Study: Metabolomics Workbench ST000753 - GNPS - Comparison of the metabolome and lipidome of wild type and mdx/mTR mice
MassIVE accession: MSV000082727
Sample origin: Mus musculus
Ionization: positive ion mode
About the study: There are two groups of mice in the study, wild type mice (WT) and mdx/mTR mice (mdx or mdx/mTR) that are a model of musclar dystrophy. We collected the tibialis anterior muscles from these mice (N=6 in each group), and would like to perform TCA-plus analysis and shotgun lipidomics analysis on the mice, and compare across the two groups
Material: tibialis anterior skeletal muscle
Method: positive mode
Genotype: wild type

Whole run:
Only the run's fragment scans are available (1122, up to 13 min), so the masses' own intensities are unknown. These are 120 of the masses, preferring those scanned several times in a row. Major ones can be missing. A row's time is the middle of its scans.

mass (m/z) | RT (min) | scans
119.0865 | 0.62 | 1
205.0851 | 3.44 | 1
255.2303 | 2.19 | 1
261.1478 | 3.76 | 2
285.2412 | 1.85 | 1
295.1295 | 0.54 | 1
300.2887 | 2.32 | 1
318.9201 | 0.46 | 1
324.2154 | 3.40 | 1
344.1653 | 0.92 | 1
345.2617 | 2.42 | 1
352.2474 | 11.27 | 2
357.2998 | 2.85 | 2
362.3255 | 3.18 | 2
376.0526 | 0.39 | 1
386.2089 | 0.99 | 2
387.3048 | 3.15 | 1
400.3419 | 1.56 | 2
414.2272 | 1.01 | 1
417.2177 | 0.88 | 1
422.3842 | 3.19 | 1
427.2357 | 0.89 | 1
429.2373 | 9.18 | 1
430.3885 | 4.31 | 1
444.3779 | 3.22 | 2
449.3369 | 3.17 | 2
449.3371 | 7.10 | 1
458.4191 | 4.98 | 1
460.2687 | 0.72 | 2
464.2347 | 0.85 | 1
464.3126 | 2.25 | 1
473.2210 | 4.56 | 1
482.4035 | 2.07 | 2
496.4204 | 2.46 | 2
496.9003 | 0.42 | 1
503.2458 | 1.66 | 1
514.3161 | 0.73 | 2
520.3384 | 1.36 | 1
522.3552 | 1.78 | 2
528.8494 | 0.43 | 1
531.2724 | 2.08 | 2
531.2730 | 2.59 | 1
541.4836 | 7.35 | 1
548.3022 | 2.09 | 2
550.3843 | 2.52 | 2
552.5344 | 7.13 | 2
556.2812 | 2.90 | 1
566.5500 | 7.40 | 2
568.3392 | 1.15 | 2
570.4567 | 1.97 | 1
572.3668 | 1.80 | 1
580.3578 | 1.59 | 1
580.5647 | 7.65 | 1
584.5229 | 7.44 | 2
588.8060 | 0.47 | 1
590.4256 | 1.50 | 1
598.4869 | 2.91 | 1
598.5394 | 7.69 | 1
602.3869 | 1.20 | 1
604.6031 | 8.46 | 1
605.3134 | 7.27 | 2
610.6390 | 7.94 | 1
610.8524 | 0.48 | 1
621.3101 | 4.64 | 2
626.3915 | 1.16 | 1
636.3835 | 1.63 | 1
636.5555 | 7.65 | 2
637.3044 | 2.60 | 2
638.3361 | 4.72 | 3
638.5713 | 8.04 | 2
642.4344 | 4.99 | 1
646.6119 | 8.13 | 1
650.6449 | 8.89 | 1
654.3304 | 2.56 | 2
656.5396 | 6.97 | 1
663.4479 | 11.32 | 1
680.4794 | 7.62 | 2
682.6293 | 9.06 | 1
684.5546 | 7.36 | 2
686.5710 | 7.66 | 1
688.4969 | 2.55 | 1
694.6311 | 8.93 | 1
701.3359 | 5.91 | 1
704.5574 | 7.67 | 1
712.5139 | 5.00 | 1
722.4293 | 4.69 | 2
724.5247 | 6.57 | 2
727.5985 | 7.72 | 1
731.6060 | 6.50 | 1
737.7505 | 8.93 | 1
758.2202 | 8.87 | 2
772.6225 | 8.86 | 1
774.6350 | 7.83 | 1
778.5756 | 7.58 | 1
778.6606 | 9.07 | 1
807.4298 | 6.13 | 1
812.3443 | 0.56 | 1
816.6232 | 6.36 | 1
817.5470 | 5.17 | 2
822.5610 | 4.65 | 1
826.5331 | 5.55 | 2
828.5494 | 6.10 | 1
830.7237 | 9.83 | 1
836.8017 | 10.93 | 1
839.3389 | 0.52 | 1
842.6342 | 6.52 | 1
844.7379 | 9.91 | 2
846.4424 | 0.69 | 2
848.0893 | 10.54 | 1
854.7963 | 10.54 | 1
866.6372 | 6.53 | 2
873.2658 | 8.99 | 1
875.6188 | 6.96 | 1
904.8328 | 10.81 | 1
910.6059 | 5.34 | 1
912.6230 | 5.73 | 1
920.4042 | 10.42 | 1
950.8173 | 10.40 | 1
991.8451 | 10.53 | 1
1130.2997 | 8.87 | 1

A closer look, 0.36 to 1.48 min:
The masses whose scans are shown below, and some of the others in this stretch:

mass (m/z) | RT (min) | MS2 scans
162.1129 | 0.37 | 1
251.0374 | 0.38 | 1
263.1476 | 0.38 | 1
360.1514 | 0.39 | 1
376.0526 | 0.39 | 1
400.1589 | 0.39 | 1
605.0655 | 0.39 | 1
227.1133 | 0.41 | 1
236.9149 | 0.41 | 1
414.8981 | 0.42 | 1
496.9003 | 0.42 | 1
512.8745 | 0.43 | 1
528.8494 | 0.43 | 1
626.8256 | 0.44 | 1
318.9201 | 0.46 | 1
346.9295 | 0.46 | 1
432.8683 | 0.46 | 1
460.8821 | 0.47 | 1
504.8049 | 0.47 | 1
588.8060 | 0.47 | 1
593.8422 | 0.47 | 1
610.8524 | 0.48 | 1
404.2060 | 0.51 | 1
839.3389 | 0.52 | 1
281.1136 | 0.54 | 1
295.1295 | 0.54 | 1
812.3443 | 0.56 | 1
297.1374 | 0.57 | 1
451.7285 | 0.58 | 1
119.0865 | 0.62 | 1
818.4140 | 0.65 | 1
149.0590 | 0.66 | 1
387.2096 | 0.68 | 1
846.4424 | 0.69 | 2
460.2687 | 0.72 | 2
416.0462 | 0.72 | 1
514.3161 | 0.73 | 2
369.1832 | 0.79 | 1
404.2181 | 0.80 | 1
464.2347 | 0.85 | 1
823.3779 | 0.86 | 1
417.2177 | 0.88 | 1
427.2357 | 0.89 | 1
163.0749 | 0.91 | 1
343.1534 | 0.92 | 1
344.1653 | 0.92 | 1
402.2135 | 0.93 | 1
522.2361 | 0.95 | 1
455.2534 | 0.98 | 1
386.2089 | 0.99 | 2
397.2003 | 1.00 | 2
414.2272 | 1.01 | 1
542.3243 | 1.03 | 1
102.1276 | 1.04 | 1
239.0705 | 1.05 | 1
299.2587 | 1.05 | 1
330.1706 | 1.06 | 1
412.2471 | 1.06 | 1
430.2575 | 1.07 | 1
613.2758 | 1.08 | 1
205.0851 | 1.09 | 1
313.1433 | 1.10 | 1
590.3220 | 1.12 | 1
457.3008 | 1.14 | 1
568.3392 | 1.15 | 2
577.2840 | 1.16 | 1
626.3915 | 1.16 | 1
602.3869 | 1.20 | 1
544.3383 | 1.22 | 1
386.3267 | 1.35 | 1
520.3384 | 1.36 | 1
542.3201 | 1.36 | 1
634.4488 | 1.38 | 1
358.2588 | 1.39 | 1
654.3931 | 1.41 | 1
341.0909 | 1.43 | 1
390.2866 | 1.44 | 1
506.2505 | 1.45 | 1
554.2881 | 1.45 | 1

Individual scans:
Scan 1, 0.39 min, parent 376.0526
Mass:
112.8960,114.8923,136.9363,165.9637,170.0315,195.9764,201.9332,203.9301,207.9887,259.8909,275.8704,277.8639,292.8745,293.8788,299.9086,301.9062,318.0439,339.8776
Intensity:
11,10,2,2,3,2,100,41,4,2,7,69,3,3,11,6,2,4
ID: Likely inorganic or metal-containing ion.

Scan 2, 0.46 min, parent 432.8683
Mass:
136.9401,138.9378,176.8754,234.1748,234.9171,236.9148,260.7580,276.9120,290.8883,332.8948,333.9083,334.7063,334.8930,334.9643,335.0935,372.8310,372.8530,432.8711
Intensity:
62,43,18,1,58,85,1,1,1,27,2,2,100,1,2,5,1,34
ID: Likely inorganic or metal-containing ion.

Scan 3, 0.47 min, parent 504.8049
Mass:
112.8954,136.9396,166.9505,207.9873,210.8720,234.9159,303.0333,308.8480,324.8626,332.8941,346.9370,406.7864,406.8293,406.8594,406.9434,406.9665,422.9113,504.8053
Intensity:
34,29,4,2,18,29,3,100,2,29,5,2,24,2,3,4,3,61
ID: Likely inorganic or metal-containing ion.

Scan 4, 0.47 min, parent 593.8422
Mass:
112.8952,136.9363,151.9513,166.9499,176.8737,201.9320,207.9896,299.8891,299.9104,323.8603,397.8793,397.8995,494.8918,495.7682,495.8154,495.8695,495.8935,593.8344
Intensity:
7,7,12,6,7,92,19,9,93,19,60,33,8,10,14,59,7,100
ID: Likely inorganic or metal-containing ion.

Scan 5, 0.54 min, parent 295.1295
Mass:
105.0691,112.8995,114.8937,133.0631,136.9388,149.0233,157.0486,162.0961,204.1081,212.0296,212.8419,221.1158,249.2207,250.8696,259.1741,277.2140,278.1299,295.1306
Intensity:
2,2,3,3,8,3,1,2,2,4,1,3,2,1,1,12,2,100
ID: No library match. Formula: undetermined. Small ions: 105.0691 C8H9+.

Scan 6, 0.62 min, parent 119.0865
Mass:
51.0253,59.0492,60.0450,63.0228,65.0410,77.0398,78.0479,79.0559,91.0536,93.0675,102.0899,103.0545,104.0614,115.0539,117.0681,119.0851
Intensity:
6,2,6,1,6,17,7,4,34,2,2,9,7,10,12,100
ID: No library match. Formula: undetermined. Neutral losses: C3H6 to 77.0398. Small ions: 103.0545 C8H7+, 91.0536 C7H7+. Commonly read as 91.0536 (benzyl or tropylium), though other structures fit.

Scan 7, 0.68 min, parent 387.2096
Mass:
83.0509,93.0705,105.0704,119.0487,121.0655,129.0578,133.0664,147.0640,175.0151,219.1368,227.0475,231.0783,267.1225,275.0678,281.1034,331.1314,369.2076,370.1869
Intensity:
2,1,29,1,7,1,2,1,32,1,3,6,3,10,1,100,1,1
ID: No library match. Formula: undetermined. Small ions: 121.0655 C8H9O+, 105.0704 C8H9+.

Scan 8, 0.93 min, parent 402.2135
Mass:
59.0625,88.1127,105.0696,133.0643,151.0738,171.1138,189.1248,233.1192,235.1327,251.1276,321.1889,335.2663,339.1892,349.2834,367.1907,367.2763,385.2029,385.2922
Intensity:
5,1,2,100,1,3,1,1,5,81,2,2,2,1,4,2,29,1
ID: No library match. Candidate ion formulas, none certain: C19H32NO8+ 0.14.

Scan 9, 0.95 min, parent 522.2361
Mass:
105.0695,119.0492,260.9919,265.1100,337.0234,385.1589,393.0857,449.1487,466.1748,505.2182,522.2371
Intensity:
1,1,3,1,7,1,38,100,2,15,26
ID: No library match. Candidate ion formulas, none certain: C23H40NO10S+ 0.15.

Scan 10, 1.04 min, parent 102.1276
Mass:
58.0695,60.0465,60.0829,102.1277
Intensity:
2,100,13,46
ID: Tentative composition C6H16N+.

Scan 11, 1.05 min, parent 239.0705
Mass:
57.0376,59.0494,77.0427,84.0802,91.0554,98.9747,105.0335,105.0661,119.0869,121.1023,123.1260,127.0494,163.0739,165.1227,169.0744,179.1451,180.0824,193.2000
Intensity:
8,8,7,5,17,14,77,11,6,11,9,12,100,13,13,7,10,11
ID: Tentative composition C15H11O3+. This spectrum alone may not be enough to confirm it.

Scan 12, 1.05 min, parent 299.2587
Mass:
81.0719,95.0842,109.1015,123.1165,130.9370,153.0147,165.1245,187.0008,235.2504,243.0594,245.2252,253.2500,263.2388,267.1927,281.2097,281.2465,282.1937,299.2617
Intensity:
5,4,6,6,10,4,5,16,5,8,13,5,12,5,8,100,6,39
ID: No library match. Candidate ion formulas, none certain: C18H35O3+ 0.91. Assuming C18H35O3+: fragment formulas: 281.2465 C18H33O2+, 245.2252 C18H29+, 123.1165 C9H15+, 109.1015 C8H13+.

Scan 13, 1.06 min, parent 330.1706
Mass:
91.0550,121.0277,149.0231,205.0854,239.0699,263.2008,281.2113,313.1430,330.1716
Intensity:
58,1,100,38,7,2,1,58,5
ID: [M+NH4]+ of C19H20O4: Benzyl butyl phthalate, CCCCOC(=O)c1ccccc1C(=O)OCc1ccccc1, or an isomer much like it. Class: Benzene and substituted derivatives.
Peaks:
  91.0550 C7H7+
  149.0231 C8H5O3+
  205.0854 C12H13O3+
  313.1430 C19H21O4+ (loss of NH3)
  330.1716 C19H24NO4+ precursor

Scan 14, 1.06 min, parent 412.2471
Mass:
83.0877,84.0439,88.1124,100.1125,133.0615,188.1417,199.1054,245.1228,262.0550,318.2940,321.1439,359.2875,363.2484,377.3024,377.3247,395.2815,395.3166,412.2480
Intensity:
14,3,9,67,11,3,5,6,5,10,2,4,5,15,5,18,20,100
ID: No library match. Formula: undetermined. Small ions: 100.1125 C6H14N+, 88.1124 C5H14N+, 84.0439 C4H6NO+.

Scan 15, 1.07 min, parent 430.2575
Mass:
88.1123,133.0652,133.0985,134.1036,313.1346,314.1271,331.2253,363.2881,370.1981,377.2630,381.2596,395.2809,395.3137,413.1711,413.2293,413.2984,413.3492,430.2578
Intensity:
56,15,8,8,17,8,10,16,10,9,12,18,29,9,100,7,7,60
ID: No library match. Formula: undetermined. Neutral losses: NH3 to 413.2293. Small ions: 88.1123 C5H14N+.

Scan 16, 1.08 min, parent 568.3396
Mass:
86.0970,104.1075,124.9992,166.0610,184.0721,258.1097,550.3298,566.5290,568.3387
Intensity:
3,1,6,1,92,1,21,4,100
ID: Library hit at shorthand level: LPC 22:6 | C30H50NO7P | [M+H]+. The chain is known only by its carbons and double bonds. Class: lysophosphatidylcholine.
Peaks:
  86.0970 C5H12N+
  104.1075 C5H14NO+
  124.9992 C2H6O4P+
  184.0721 C5H15NO4P+
  550.3298 C30H49NO6P+ (loss of H2O)
  568.3387 C30H51NO7P+ precursor

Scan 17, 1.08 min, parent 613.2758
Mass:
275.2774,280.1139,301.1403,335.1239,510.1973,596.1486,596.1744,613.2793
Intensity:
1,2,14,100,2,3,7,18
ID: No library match. Candidate ion formulas, none certain: C35H42NaO8+ 0.18.

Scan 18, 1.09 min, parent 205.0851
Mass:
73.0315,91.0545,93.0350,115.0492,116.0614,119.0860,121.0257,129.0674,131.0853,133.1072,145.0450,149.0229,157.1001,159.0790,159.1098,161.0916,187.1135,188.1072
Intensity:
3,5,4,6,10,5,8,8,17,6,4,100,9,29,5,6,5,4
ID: Tentative composition C12H13O3+. Possibly formed in the source.
Peaks:
  91.0545 C7H7+
  116.0614 C9H8+•
  119.0860 C9H11+ (loss of C3H2O3)
  131.0853 C10H11+ (loss of C2H2O3)
  149.0229 C8H5O3+ (loss of C4H8)

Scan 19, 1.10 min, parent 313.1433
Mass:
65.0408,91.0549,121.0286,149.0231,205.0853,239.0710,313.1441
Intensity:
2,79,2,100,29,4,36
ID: Elutes with scan 13, and the two masses fit one molecule, C19H20O4, as [M+NH4]+ there and [M+H]+ here. Likely Benzyl butyl phthalate, CCCCOC(=O)c1ccccc1C(=O)OCc1ccccc1 or a close isomer (C19H20O4, [M+H]+).
Peaks:
  91.0549 C7H7+
  149.0231 C8H5O3+
  205.0853 C12H13O3+
  239.0710 C15H11O3+ (loss of C4H10O)
  313.1441 C19H21O4+ precursor
Structure candidates for C19H20O4 [M+H]+, most likely first:
  Benzyl butyl phthalate, CCCCOC(=O)c1ccccc1C(=O)OCc1ccccc1 (45%)
  not listed (55%)

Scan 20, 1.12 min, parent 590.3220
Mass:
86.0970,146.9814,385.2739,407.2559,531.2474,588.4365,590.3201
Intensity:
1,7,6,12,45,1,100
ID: Appears at about the same time as scan 16, and together they fit one molecule, C30H50NO7P, as [M+H]+ there and [M+Na]+ here. Tentatively the lipid LPC 22:6 (C30H50NO7P, [M+Na]+).
Peaks:
  146.9814 C2H5NaO4P+
  385.2739 C25H37O3+
  531.2474 C27H41NaO7P+ (loss of C3H9N)
  590.3201 C30H50NNaO7P+ precursor

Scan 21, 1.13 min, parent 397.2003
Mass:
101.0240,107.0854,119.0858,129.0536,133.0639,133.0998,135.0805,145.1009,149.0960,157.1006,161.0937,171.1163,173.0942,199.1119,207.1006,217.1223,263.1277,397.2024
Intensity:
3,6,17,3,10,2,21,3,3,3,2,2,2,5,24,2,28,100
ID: Tentative composition C24H29O5+.
Peaks:
  101.0240 C4H5O3+
  107.0854 C8H11+
  119.0858 C9H11+
  129.0536 C6H9O3+
  133.0639 C9H9O+
  135.0805 C9H11O+
  145.1009 C11H13+
  149.0960 C10H13O+
  157.1006 C12H13+
  171.1163 C13H15+
  199.1119 C14H15O+
  207.1006 C12H15O3+
  217.1223 C14H17O2+
  263.1277 C15H19O4+
  397.2024 C24H29O5+ precursor
Structure candidates for C24H30O6 [M+H-H2O]+, most likely first:
  Dimethyldibenzylidene sorbitol, Cc1ccc(C2OC3COC(c4ccc(C)c(C)c4)OC3C(C(O)CO)O2)cc1C (10%)
  Cc1cc(C)cc(C2OC3COC(c4cc(C)cc(C)c4)OC3C(C(O)CO)O2)c1 (3%)
  not listed (87%)

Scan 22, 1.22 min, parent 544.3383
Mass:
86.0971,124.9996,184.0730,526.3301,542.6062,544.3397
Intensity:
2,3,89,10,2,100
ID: Tentatively the lipid LPC 20:4 (C28H50NO7P, [M+H]+).
Peaks:
  184.0730 C5H15NO4P+
  526.3301 C28H49NO6P+ (loss of H2O)
  544.3397 C28H51NO7P+ precursor

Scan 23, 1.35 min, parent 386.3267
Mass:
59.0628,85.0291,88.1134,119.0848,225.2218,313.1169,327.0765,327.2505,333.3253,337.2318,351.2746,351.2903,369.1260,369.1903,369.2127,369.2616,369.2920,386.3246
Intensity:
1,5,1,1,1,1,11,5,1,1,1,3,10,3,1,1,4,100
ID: Composition C22H44NO4+; not identified further.

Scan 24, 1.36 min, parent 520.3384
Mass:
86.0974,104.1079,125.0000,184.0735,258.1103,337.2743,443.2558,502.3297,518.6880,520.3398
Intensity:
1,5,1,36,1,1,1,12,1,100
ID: Fragments are those of a lysophosphatidylcholine. Mass fits LPC 18:2, C26H50NO7P, as [M+H]+. The chain is known only by its carbons and double bonds.
Peaks:
  184.0735 C5H15NO4P+
  502.3297 C26H49NO6P+ (loss of H2O)
  520.3398 C26H51NO7P+ precursor

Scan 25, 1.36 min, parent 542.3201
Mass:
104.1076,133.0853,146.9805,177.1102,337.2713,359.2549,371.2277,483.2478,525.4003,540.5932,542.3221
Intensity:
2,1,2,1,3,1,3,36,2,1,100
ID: Appears at about the same time as scan 24, and together they fit one molecule, C26H50NO7P, as [M+H]+ there and [M+Na]+ here. The ion is then C26H50NNaO7P+.
Peaks:
  104.1076 C5H14NO+
  146.9805 C2H5NaO4P+
  483.2478 C23H41NaO7P+ (loss of C3H9N)
  542.3221 C26H50NNaO7P+ precursor

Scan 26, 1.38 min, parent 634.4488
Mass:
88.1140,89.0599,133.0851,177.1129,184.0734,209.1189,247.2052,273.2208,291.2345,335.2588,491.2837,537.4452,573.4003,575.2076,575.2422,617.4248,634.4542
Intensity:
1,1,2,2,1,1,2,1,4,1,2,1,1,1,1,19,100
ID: [M+NH4]+ of C33H60O10; best candidate, uncertain: Nonoxynol-9, CCCCCCCCCc1ccc(OCCOCCOCCOCCOCCOCCOCCOCCOCCO)cc1.
Peaks:
  89.0599 C4H9O2+
  133.0851 C6H13O3+
  177.1129 C8H17O4+
  247.2052 C17H27O+
  335.2588 C21H35O3+
  491.2837 C24H43O10+
  573.4003 C31H57O9+ (loss of C2H7NO)
  617.4248 C33H61O10+ (loss of NH3)
  634.4542 C33H64NO10+ precursor
Structure candidates for C33H60O10 [M+NH4]+, most likely first:
  Nonoxynol-9, CCCCCCCCCc1ccc(OCCOCCOCCOCCOCCOCCOCCOCCOCCO)cc1 (51%)
  CCC(C)CCC(CC)c1ccc(OCCOCCOCCOCCOCCOCCOCCOCCOCCO)cc1 (7%)
  CCC(C)CC(C)(CC)c1ccc(OCCOCCOCCOCCOCCOCCOCCOCCOCCO)cc1 (6%)
  CCCCCCC(C)(C)c1ccc(OCCOCCOCCOCCOCCOCCOCCOCCOCCO)cc1 (4%)
  not listed (32%)

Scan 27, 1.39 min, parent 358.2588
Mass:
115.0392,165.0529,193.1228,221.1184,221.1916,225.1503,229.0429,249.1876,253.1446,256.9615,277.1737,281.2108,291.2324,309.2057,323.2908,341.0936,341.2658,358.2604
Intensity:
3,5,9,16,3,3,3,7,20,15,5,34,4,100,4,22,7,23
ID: Tentative composition C19H36NO5+.
Peaks:
  193.1228 C12H17O2+
  281.2108 C17H29O3+ (loss of C2H7NO2)
  309.2057 C18H29O4+
  358.2604 C19H36NO5+ precursor

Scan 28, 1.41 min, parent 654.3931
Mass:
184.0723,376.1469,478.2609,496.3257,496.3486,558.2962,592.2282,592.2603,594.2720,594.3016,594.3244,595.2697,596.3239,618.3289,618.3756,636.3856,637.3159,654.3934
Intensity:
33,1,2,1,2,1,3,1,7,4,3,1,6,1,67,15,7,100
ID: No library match. Candidate ion formulas, none certain: C33H56N3O10+ 0.11.

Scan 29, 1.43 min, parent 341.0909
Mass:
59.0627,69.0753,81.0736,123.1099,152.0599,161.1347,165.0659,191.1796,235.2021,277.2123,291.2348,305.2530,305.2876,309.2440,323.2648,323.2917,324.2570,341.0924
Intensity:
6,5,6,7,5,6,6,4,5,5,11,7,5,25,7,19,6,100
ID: Tentative composition C19H18O4P+. This scan alone may not settle the call.

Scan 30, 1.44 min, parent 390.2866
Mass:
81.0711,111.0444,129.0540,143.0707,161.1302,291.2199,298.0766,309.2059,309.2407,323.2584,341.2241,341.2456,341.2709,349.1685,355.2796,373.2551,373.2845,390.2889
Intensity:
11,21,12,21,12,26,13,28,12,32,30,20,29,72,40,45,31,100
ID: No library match. Formula: undetermined. Small ions: 143.0707 C7H11O3+, 111.0444 C6H7O2+.

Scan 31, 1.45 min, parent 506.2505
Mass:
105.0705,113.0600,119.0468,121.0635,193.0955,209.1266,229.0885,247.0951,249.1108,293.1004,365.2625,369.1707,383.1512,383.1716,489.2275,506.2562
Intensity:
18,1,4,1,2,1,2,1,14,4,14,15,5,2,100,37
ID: Tentative composition C30H36NO6+.
Peaks:
  105.0705 C8H9+
  249.1108 C14H17O4+
  369.1707 C22H25O5+
  489.2275 C30H33O6+ (loss of NH3)
  506.2562 C30H36NO6+ precursor

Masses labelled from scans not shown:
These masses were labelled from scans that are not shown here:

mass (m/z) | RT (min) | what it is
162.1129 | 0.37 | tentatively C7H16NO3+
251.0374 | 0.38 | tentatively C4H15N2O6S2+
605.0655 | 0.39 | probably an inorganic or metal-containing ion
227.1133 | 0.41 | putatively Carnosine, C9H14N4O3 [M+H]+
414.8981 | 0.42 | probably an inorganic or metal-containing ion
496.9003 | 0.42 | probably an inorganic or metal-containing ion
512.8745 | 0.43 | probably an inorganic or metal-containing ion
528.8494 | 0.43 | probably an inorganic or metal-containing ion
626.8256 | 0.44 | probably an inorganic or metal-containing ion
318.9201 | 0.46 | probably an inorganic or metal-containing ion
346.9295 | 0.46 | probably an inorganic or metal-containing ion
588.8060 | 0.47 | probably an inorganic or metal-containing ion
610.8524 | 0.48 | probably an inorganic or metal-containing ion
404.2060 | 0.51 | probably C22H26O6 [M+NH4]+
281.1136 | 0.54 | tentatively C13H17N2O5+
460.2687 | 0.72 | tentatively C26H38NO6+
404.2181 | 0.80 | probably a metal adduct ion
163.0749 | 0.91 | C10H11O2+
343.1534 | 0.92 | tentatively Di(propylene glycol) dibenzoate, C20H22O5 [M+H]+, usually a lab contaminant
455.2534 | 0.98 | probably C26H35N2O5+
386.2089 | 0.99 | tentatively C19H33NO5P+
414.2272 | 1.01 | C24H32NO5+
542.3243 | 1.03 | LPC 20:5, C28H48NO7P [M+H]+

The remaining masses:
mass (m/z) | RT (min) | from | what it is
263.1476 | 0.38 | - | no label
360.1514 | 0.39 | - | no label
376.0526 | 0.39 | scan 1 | probably an inorganic or metal-containing ion
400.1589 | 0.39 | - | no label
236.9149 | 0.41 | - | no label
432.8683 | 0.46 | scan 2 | probably an inorganic or metal-containing ion
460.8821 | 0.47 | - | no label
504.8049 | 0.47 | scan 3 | probably an inorganic or metal-containing ion
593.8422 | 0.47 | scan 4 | probably an inorganic or metal-containing ion
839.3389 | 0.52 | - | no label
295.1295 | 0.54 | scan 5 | no label
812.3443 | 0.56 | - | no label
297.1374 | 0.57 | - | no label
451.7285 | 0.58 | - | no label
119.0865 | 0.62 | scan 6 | no label
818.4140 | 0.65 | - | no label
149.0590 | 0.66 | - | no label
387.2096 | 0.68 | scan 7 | no label
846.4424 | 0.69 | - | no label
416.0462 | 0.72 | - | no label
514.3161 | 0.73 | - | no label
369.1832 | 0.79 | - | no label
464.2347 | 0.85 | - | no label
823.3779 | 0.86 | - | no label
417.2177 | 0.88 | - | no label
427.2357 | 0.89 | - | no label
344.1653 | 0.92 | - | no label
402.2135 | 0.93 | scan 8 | no label
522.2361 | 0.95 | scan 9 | no label
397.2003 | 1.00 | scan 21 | tentatively C24H29O5+
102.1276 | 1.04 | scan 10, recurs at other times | tentatively C6H16N+ (perhaps background, or a peak's tail)
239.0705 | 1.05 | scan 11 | tentatively C15H11O3+
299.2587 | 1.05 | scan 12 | no label
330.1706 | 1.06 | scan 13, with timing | probably [M+NH4]+ of the molecule that gives 313.1433 (likely Benzyl butyl phthalate or an isomer), usually a lab contaminant
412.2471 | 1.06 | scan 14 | no label
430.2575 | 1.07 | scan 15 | no label
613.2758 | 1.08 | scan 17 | no label
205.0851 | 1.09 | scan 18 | tentatively C12H13O3+
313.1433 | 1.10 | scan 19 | likely Benzyl butyl phthalate or an isomer, C19H20O4 [M+H]+, usually a lab contaminant
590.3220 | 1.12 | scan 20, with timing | probably [M+Na]+ of the molecule that gives 568.3392 (putatively LPC 22:6)
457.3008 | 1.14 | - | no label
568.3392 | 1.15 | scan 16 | putatively LPC 22:6, C30H50NO7P [M+H]+
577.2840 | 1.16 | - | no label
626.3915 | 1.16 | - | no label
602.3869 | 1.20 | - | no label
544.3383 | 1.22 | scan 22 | tentatively LPC 20:4, C28H50NO7P [M+H]+
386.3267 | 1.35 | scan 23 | probably C22H44NO4+
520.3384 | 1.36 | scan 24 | LPC 18:2, C26H50NO7P [M+H]+
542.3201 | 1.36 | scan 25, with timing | probably [M+Na]+ of the molecule that gives 520.3384 (LPC 18:2)
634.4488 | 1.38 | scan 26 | tentatively Nonoxynol-9, C33H60O10 [M+NH4]+, usually a lab contaminant
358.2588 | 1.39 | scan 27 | tentatively C19H36NO5+
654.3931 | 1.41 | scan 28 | no label
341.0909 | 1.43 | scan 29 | tentatively C19H18O4P+
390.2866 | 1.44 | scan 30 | no label
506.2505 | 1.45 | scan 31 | tentatively C30H36NO6+
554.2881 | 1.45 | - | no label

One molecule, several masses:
- At 1.10 min, 2 masses probably come from one molecule, likely Benzyl butyl phthalate or an isomer (C19H20O4), usually a lab contaminant: 313.1433 [M+H]+ and 330.1706 [M+NH4]+.
- At 1.15 min, 2 masses probably come from one molecule, putatively LPC 22:6 (C30H50NO7P): 568.3392 [M+H]+ and 590.3220 [M+Na]+.
- At 1.36 min, 2 masses probably come from one molecule, LPC 18:2 (C26H50NO7P): 520.3384 [M+H]+ and 542.3201 [M+Na]+.